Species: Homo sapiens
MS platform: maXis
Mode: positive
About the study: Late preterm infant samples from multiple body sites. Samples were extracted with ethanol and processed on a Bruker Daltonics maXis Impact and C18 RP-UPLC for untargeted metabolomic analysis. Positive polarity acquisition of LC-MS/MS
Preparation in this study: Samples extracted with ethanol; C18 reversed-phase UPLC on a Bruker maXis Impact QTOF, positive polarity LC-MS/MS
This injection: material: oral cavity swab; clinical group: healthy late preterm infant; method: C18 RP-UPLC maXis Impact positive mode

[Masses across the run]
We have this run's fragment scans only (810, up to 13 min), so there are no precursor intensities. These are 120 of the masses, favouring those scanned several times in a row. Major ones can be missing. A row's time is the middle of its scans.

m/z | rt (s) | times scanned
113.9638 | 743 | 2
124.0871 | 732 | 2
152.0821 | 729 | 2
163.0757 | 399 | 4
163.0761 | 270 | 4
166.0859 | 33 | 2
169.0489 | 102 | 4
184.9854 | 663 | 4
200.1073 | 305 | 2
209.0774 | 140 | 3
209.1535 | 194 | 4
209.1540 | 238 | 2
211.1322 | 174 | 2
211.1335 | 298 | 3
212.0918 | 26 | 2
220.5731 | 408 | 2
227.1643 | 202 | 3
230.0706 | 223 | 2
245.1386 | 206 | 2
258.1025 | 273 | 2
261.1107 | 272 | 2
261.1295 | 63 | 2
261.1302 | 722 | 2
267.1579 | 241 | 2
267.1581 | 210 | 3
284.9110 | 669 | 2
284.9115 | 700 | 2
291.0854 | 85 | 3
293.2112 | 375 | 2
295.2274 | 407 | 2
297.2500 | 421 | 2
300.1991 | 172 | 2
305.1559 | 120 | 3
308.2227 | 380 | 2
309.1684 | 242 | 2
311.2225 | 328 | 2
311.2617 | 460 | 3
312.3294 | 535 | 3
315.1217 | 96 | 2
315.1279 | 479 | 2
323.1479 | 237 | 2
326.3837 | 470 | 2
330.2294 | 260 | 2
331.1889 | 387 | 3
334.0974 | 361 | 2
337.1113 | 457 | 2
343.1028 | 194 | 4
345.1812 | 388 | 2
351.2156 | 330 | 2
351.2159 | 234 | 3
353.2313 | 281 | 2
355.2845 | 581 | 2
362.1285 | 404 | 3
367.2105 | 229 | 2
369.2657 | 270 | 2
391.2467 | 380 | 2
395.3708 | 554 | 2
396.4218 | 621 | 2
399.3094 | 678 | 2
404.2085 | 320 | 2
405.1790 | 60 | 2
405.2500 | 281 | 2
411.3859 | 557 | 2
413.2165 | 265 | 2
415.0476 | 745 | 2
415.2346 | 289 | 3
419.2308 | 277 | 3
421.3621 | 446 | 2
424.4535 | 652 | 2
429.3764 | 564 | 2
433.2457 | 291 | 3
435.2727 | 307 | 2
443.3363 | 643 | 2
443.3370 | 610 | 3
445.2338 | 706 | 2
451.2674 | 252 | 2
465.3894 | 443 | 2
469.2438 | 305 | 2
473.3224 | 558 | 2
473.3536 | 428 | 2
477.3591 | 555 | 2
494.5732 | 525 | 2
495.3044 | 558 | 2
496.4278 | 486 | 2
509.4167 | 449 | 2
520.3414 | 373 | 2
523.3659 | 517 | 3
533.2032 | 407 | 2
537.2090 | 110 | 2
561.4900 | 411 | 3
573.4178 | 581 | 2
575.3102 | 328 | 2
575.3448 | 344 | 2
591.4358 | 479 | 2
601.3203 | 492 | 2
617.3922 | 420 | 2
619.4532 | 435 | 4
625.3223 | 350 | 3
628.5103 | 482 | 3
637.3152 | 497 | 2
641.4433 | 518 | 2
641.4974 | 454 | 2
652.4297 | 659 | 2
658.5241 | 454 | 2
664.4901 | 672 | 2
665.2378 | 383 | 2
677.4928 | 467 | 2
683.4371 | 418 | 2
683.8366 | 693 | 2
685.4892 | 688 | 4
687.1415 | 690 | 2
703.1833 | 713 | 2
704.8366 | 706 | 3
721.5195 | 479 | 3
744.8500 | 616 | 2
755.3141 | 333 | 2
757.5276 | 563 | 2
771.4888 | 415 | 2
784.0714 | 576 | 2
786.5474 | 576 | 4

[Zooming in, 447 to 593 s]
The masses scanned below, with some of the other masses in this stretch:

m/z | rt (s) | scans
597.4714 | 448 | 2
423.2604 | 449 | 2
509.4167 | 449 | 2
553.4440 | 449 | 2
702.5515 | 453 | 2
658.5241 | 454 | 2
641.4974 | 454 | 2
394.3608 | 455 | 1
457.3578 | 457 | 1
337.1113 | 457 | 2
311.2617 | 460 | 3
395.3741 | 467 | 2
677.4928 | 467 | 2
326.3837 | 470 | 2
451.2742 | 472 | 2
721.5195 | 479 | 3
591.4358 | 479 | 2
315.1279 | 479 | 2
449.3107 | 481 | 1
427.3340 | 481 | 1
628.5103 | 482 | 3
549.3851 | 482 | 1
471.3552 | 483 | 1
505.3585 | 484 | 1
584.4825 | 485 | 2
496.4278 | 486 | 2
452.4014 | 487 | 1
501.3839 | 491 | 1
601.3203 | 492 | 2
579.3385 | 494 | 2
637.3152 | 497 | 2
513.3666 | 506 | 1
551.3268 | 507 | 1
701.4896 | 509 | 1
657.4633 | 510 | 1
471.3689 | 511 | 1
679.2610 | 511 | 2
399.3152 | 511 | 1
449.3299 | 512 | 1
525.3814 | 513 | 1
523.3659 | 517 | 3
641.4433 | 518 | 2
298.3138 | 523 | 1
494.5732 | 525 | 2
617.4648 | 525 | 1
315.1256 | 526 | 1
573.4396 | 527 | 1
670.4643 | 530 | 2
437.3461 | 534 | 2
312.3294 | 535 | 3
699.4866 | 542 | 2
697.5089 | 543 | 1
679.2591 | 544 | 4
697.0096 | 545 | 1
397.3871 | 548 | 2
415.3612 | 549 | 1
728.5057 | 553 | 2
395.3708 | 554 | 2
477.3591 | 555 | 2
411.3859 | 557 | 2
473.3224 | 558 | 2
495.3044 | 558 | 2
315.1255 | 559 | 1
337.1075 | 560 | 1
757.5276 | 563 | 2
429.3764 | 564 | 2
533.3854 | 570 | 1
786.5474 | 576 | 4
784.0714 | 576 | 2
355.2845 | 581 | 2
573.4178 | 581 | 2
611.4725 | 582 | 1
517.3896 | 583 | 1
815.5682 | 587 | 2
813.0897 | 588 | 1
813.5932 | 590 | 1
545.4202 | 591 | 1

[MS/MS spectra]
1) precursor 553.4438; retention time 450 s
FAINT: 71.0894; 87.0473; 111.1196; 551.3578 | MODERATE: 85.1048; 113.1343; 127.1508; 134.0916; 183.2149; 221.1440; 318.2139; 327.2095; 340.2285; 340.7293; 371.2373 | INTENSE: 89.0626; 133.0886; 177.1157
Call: Best ion formula, uncertain: C28H61N2O8+. This ion alone may not settle the call. Confidence 0.79.
Annotated peaks: 371.2373 = C15H35N2O8+ | 113.1343 = C8H17+

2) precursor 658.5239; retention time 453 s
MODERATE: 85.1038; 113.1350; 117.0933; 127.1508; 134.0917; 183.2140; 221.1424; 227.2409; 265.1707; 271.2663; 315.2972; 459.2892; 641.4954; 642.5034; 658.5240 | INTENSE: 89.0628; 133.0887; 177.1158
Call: Best ion formula, uncertain: C37H72NO8+. This spectrum alone may not be enough to confirm it. Confidence 0.67.
Annotated peaks: 658.5240 = precursor | 641.4954 = C37H69O8+ (NH3 lost) | 271.2663 = C17H35O2+

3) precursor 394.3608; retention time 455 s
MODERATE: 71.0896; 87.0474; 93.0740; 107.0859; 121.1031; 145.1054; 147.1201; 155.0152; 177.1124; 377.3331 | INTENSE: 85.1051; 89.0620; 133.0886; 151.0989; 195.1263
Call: Mass differences fit NH3 to 377.3331. By mass alone: 107.0859 C8H11+. Formula: undetermined. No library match.

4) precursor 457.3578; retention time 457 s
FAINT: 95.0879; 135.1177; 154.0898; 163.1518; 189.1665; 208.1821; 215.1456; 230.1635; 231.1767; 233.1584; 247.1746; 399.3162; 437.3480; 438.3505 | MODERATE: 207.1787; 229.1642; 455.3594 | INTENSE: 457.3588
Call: By mass alone: 135.1177 C10H15+. Formula: undetermined. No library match.

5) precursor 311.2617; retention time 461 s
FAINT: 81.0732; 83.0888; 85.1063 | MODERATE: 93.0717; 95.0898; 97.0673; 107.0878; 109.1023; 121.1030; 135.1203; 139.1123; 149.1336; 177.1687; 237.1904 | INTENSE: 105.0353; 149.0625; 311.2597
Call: By mass alone: 149.1336 C11H17+, 121.1030 C9H13+, 109.1023 C8H13+. Formula: undetermined. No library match.

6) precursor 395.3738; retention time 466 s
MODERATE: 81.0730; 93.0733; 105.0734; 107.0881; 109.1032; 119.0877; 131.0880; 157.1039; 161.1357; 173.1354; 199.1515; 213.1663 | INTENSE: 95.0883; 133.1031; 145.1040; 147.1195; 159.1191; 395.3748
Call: Formula: undetermined. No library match.

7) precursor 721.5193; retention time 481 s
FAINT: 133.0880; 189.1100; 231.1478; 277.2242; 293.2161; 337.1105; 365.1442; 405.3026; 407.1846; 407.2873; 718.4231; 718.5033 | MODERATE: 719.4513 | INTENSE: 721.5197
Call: Best ion formula, uncertain: C40H74NaO9+. This ion alone may not settle the call.

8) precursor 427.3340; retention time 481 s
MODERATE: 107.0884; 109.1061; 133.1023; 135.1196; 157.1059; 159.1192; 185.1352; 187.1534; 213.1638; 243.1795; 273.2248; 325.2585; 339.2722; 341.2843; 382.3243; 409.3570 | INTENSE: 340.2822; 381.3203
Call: Tentative formulas, best first: C24H47N2O2S+, score 0.18. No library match.

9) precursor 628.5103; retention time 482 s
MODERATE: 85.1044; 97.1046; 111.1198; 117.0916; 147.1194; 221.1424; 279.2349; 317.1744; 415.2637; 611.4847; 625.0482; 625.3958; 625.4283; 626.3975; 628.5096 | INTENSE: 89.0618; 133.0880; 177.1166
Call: Mass differences fit NH3 to 611.4847. Formula: undetermined. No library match.

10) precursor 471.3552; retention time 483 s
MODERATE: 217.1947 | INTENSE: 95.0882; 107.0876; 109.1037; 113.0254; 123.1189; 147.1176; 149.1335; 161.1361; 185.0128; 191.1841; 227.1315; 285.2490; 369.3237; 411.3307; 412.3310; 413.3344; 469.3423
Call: Best ion formula, uncertain: C29H47N2O3+. This scan alone may not settle the call.

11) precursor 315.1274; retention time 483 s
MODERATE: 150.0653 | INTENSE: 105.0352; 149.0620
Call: Tentative formulas, best first: C16H19N4OS+, score 0.56. Top candidate: [M+H]+ of C16H18N4OS. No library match.

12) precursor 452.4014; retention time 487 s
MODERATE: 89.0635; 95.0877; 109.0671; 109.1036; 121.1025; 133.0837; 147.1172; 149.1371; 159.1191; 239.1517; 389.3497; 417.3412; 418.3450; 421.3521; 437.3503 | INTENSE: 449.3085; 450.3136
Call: By mass alone: 147.1172 C11H15+, 121.1025 C9H13+. Formula: undetermined. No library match.

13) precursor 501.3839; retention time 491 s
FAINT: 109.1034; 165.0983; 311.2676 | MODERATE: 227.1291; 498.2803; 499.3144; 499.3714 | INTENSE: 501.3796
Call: Best ion formula, uncertain: C32H51O4+. What was isolated is the M+2 isotope of that ion.

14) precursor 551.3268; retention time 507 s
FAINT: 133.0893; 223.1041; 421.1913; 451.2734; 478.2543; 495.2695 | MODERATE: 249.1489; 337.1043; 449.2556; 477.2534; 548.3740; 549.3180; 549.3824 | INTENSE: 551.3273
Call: C33H44FN2O4+; most likely C33H43FN2O4 as [M+H]+. No structure assigned. This scan alone may not settle the call. Confidence 0.71.
Chance of each structure for C33H43FN2O4 [M+H]+: Cc1nc2c(cc(C3CCC(C)(C)CC3)n2C)c(-c2cc(F)c3c(c2C)CCCO3)c1C(OC(C)(C)C)C(=O)O: 27% | other: 73%
Annotated peaks: 551.3273 = precursor | 495.2695 = C29H36FN2O4+ (C4H8 lost) | 477.2534 = C29H34FN2O3+ (C4H10O lost) | 421.1913 = C25H26FN2O3+

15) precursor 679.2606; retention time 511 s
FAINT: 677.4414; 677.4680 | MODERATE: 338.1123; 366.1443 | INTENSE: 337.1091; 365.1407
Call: Tentative formulas, best first: C33H43O15+, score 0.35. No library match.

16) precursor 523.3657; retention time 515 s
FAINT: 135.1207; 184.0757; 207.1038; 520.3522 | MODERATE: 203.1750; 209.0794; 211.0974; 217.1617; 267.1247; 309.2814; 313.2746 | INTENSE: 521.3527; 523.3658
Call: Best ion formula, uncertain: C28H52NaO7+. This scan alone may not settle the call.

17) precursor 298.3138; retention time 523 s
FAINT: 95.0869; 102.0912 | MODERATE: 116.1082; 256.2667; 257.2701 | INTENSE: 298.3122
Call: Mass differences fit C3H6 to 256.2667. By mass alone: 95.0869 C7H11+. Formula: undetermined. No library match.

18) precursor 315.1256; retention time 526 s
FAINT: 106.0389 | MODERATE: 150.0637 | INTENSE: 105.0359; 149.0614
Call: Likely Diethylene glycol dibenzoate, O=C(OCCOCCOC(=O)c1ccccc1)c1ccccc1 or a close isomer (C18H18O5, [M+H]+). Confidence 0.89.
Chance of each structure for C18H18O5 [M+H]+: Diethylene glycol dibenzoate, O=C(OCCOCCOC(=O)c1ccccc1)c1ccccc1: 45% | other: 55%
Annotated peaks: 149.0614 = C9H9O2+

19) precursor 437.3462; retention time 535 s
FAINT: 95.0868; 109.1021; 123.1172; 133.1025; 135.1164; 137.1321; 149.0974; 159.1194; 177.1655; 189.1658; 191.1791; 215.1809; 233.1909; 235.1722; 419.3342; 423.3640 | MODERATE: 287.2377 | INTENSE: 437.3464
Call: Mass differences fit H2O to 419.3342. By mass alone: 123.1172 C9H15+, 109.1021 C8H13+, 95.0868 C7H11+. Formula: undetermined. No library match.

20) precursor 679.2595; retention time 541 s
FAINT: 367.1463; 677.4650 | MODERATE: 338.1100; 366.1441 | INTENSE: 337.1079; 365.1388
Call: Tentative formulas, best first: C33H43O15+, score 0.47. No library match.

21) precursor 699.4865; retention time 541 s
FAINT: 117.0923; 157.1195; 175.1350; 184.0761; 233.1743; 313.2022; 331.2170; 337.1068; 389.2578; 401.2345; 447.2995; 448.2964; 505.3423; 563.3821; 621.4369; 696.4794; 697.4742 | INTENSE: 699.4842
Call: Mass differences fit C6H6 to 621.4369. Formula: undetermined. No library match.

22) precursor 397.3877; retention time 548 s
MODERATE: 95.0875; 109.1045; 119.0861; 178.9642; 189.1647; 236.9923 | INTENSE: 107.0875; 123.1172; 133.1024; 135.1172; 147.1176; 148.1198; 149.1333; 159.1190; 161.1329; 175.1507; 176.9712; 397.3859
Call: By mass alone: 161.1329 C12H17+, 149.1333 C11H17+, 147.1176 C11H15+, 135.1172 C10H15+, 123.1172 C9H15+, 119.0861 C9H11+. Formula: undetermined. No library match.

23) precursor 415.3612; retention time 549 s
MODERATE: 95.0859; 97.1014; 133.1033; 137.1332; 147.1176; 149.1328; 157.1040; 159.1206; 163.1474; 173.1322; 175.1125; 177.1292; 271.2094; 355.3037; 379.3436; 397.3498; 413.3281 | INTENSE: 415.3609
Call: C28H47O2+; most likely C28H46O2 as [M+H]+. No structure assigned. This scan alone may not settle the call. Confidence 0.73.
Chance of each structure for C28H46O2 [M+H]+: CC(C)C(C)CCC(C)C1CCC2C3C(C=O)=C4CC(O)CCC4(C)C3CCC12C: 13% | 7-Ketocampesterol, CC(C)C(C)CCC(C)C1CCC2C3C(=O)C=C4CC(O)CCC4(C)C3CCC12C: 7% | CCC(CCCC1CCC2C3C(=O)C=C4CC(O)CCC4(C)C3CCC12C)C(C)C: 6% | CC(CCCC(C)(C)C)C1CCC2C3C(=O)C=C4CC(O)CCC4(C)C3CCC12C: 4% | CC(C)CCCCC(C)C1CCC2C3C(=O)C=C4CC(O)CCC4(C)C3CCC12C (in silico): 3% | other: 67%
Annotated peaks: 415.3609 = precursor | 397.3498 = C28H45O+ (H2O lost) | 355.3037 = C25H39O+ (C3H8O lost) | 177.1292 = C12H17O+ | 175.1125 = C12H15O+ | 173.1322 = C13H17+ | 163.1474 = C12H19+ | 149.1328 = C11H17+ | 147.1176 = C11H15+ | 137.1332 = C10H17+ | 97.1014 = C7H13+ | 95.0859 = C7H11+

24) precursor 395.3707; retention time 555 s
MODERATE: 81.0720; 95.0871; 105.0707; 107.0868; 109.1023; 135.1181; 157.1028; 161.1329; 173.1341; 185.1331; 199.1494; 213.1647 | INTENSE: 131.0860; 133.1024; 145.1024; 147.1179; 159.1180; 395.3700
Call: C29H47+; most likely C29H50O2 as [M+H-2H2O]+. No structure assigned. Confidence 0.90. Class: Steroids and steroid derivatives.
Annotated peaks: 395.3700 = precursor | 213.1647 = C16H21+ | 199.1494 = C15H19+ | 185.1331 = C14H17+ | 173.1341 = C13H17+ | 161.1329 = C12H17+ | 159.1180 = C12H15+ | 157.1028 = C12H13+ | 147.1179 = C11H15+ | 145.1024 = C11H13+ | 135.1181 = C10H15+ | 133.1024 = C10H13+ | 131.0860 = C10H11+ | 109.1023 = C8H13+ | 107.0868 = C8H11+ | 105.0707 = C8H9+ | 95.0871 = C7H11+

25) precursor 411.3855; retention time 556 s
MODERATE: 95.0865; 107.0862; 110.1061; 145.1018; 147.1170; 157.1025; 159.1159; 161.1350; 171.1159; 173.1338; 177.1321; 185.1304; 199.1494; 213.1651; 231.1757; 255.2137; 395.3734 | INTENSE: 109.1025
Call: C26H51O3+; most likely C26H50O3 as [M+H]+. No structure assigned. This scan alone may not settle the call. Confidence 0.84.
Annotated peaks: 173.1338 = C13H17+ | 159.1159 = C12H15+ | 147.1170 = C11H15+ | 145.1018 = C11H13+ | 109.1025 = C8H13+ | 107.0862 = C8H11+ | 95.0865 = C7H11+

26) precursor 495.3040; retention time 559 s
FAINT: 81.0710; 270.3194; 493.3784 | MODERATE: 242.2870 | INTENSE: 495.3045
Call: Composition C29H45NaO3P+; not identified further. This ion alone may not settle the call.

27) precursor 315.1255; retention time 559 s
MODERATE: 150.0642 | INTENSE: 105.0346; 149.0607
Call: Likely Diethylene glycol dibenzoate, O=C(OCCOCCOC(=O)c1ccccc1)c1ccccc1 or a close isomer (C18H18O5, [M+H]+). Confidence 0.89.
Chance of each structure for C18H18O5 [M+H]+: Diethylene glycol dibenzoate, O=C(OCCOCCOC(=O)c1ccccc1)c1ccccc1: 42% | other: 58%
Annotated peaks: 149.0607 = C9H9O2+ | 105.0346 = C7H5O+

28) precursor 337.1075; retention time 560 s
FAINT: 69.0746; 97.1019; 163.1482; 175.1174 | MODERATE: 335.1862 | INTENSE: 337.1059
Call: Best ion formula, uncertain: C18H18NaO5+. This scan alone may not settle the call.

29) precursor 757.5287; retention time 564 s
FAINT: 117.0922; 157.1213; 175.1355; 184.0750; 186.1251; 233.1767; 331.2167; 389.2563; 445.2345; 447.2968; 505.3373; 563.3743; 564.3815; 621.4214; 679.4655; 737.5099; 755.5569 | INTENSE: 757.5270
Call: Best ion formula, uncertain: C42H75N2NaO6P+. This ion alone may not settle the call. Confidence 0.84.
Annotated peaks: 757.5270 = precursor | 186.1251 = C11H17NNa+ | 157.1213 = C9H17O2+ | 117.0922 = C6H13O2+

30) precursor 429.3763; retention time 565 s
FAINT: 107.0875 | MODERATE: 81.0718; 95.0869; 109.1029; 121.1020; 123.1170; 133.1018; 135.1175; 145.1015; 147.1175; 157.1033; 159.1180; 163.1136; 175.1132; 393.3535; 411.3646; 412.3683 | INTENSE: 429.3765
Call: [M+H]+ of C29H48O2; a weak lead is CCC(CCC(C)C1CCC2C3C(=O)C=C4CC(O)CCC4(C)C3CCC12C)C(C)C or something close to it. Confidence 0.51. Class: Steroids and steroid derivatives.
Chance of each structure for C29H48O2 [M+H]+: CCC(CCC(C)C1CCC2C3C(=O)C=C4CC(O)CCC4(C)C3CCC12C)C(C)C: 24% | 6alpha-hydroxystigmast-4-en-3-one, CCC(CCC(C)C1CCC2C3CC(O)C4=CC(=O)CCC4(C)C3CCC12C)C(C)C: 10% | CCC(CCC(C)C1CCC2C3C(C=O)=C4CC(O)CCC4(C)C3CCC12C)C(C)C: 5% | other: 61%
Annotated peaks: 429.3765 = precursor | 411.3646 = C29H47O+ (H2O lost) | 393.3535 = C29H45+ (2 H2O lost) | 175.1132 = C12H15O+ | 163.1136 = C11H15O+ | 159.1180 = C12H15+ | 147.1175 = C11H15+ | 145.1015 = C11H13+ | 135.1175 = C10H15+ | 133.1018 = C10H13+ | 123.1170 = C9H15+ | 121.1020 = C9H13+ | 109.1029 = C8H13+ | 95.0869 = C7H11+

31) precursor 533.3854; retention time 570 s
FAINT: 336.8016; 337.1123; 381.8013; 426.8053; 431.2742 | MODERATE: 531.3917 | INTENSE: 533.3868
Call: Best ion formula, uncertain: C30H54NaO6+. This ion alone may not settle the call.

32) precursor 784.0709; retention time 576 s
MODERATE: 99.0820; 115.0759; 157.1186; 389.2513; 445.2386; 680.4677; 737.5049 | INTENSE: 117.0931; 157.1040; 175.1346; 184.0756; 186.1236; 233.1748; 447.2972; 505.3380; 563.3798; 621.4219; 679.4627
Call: By mass alone: 99.0820 C6H11O+. Formula: undetermined. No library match.

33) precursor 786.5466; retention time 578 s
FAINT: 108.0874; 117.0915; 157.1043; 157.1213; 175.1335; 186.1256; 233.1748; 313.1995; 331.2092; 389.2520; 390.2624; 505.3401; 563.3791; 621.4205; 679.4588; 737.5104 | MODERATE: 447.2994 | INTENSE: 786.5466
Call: Probably PC O-36:6, C44H78NO7P, as [M+Na]+. This ion alone may not settle the call. Confidence 0.72.
Annotated peaks: 786.5466 = precursor | 621.4205 = C34H63NaO6P+ | 233.1748 = C12H25O4+ | 186.1256 = C11H17NNa+ | 175.1335 = C9H19O3+ | 157.1213 = C9H17O2+ | 117.0915 = C6H13O2+

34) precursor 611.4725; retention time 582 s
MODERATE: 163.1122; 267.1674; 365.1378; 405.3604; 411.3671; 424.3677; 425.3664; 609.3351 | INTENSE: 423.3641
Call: C39H63O5+; most likely C39H62O5 as [M+H]+. No structure assigned. Confidence 0.88. Class: Prenol lipids.
Annotated peaks: 423.3641 = C30H47O+ | 411.3671 = C29H47O+ | 405.3604 = C23H49O5+ | 163.1122 = C11H15O+

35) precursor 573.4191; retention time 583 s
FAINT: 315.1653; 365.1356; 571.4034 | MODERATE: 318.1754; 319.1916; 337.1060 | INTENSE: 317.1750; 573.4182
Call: C33H58NaO6+; most likely C33H58O6 as [M+Na]+. No structure assigned. Confidence 0.79.
Annotated peaks: 573.4182 = precursor | 317.1750 = C17H26NaO4+

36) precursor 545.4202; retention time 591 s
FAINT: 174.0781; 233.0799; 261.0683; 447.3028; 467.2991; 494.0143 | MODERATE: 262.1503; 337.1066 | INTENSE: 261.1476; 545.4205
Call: C32H58NaO5+; most likely C32H58O5 as [M+Na]+. No structure assigned. Confidence 0.87.
Chance of each structure for C32H58O5 [M+Na]+: CCCCCCCCCCCCCCCCCC(=O)OC1CCC(C)C23OC(C)C(CC(O)C12C)C3O (in silico): 4% | CCCCCCCCCCCCCCCCCC(=O)OC1CCC(O)C2CC(=O)OC(C)CCCCC12 (in silico): 3% | CCCCCCCCCCCCCCCCCOC1OC2OC3(C)CCC4C(C)CCC(C1C)C24OO3 (in silico): 3% | other: 90%

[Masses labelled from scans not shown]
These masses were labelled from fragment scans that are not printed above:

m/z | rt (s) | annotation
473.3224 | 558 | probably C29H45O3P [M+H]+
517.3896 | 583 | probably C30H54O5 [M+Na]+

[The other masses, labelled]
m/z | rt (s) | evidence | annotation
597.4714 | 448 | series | probably a PEG-type polymer or detergent, one of a series 44.026 Da apart in neutral mass
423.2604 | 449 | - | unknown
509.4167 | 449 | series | probably a PEG-type polymer or detergent, one of a series 44.026 Da apart in neutral mass
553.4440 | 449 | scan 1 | tentatively C28H61N2O8+
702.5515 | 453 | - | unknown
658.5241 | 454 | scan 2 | tentatively C37H72NO8+
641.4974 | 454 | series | probably a PEG-type polymer or detergent, one of a series 44.026 Da apart in neutral mass
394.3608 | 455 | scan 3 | unknown
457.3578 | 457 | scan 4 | unknown
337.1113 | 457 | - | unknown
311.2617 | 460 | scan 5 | unknown
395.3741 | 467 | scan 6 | unknown
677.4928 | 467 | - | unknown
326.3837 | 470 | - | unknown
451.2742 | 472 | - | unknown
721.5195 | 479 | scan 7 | tentatively C40H74NaO9+
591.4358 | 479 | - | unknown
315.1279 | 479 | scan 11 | unknown
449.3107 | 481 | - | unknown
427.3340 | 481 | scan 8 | unknown
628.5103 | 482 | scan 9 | unknown
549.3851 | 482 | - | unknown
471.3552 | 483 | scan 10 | tentatively C29H47N2O3+
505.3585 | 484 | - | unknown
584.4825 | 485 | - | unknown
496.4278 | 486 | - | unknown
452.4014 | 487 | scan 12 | unknown
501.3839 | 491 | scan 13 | perhaps an isotope peak of C32H51O4+
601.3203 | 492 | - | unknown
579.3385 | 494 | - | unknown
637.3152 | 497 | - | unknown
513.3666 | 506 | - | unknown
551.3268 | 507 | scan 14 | probably C33H43FN2O4 [M+H]+
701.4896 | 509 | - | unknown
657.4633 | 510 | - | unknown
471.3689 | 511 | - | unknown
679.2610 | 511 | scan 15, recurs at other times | unknown (perhaps background, or a peak's tail)
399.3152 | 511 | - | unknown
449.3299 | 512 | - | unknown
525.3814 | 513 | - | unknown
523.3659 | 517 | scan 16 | tentatively C28H52NaO7+
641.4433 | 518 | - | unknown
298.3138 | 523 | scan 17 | unknown
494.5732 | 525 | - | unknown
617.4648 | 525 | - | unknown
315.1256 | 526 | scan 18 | likely Diethylene glycol dibenzoate or an isomer, C18H18O5 [M+H]+, usually a lab contaminant
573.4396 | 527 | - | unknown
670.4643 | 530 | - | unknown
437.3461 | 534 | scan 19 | unknown
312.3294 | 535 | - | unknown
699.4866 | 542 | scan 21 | unknown
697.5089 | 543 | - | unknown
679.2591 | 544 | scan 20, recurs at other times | unknown (perhaps background, or a peak's tail)
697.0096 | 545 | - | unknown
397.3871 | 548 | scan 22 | unknown
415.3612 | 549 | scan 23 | probably C28H46O2 [M+H]+
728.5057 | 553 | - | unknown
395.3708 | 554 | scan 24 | probably C29H50O2 [M+H-2H2O]+
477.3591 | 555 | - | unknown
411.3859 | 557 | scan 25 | probably C26H50O3 [M+H]+
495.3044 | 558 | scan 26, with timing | probably [M+Na]+ of the molecule that gives 473.3224 (C29H45O3P)
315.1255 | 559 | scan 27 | likely Diethylene glycol dibenzoate or an isomer, C18H18O5 [M+H]+, usually a lab contaminant
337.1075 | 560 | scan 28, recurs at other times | tentatively C18H18NaO5+ (perhaps background, or a peak's tail)
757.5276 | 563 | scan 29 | tentatively C42H75N2NaO6P+
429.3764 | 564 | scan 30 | tentatively CCC(CCC(C)C1CCC2C3C(=O)C=C4CC(O)CCC4(C)C3CCC12C)C(C)C or an isomer, C29H48O2 [M+H]+
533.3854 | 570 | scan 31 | tentatively C30H54NaO6+
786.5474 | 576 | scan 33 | likely PC O-36:6, C44H78NO7P [M+Na]+
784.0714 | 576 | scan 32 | unknown
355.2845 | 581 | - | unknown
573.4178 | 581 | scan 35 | probably C33H58O6 [M+Na]+
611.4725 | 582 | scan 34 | probably C39H62O5 [M+H]+
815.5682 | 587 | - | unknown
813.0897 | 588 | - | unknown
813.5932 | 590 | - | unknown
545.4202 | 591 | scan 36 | probably C32H58O5 [M+Na]+

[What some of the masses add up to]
- At 558 s, 2 masses probably come from one molecule, C29H45O3P: 473.3224 [M+H]+ and 495.3044 [M+Na]+.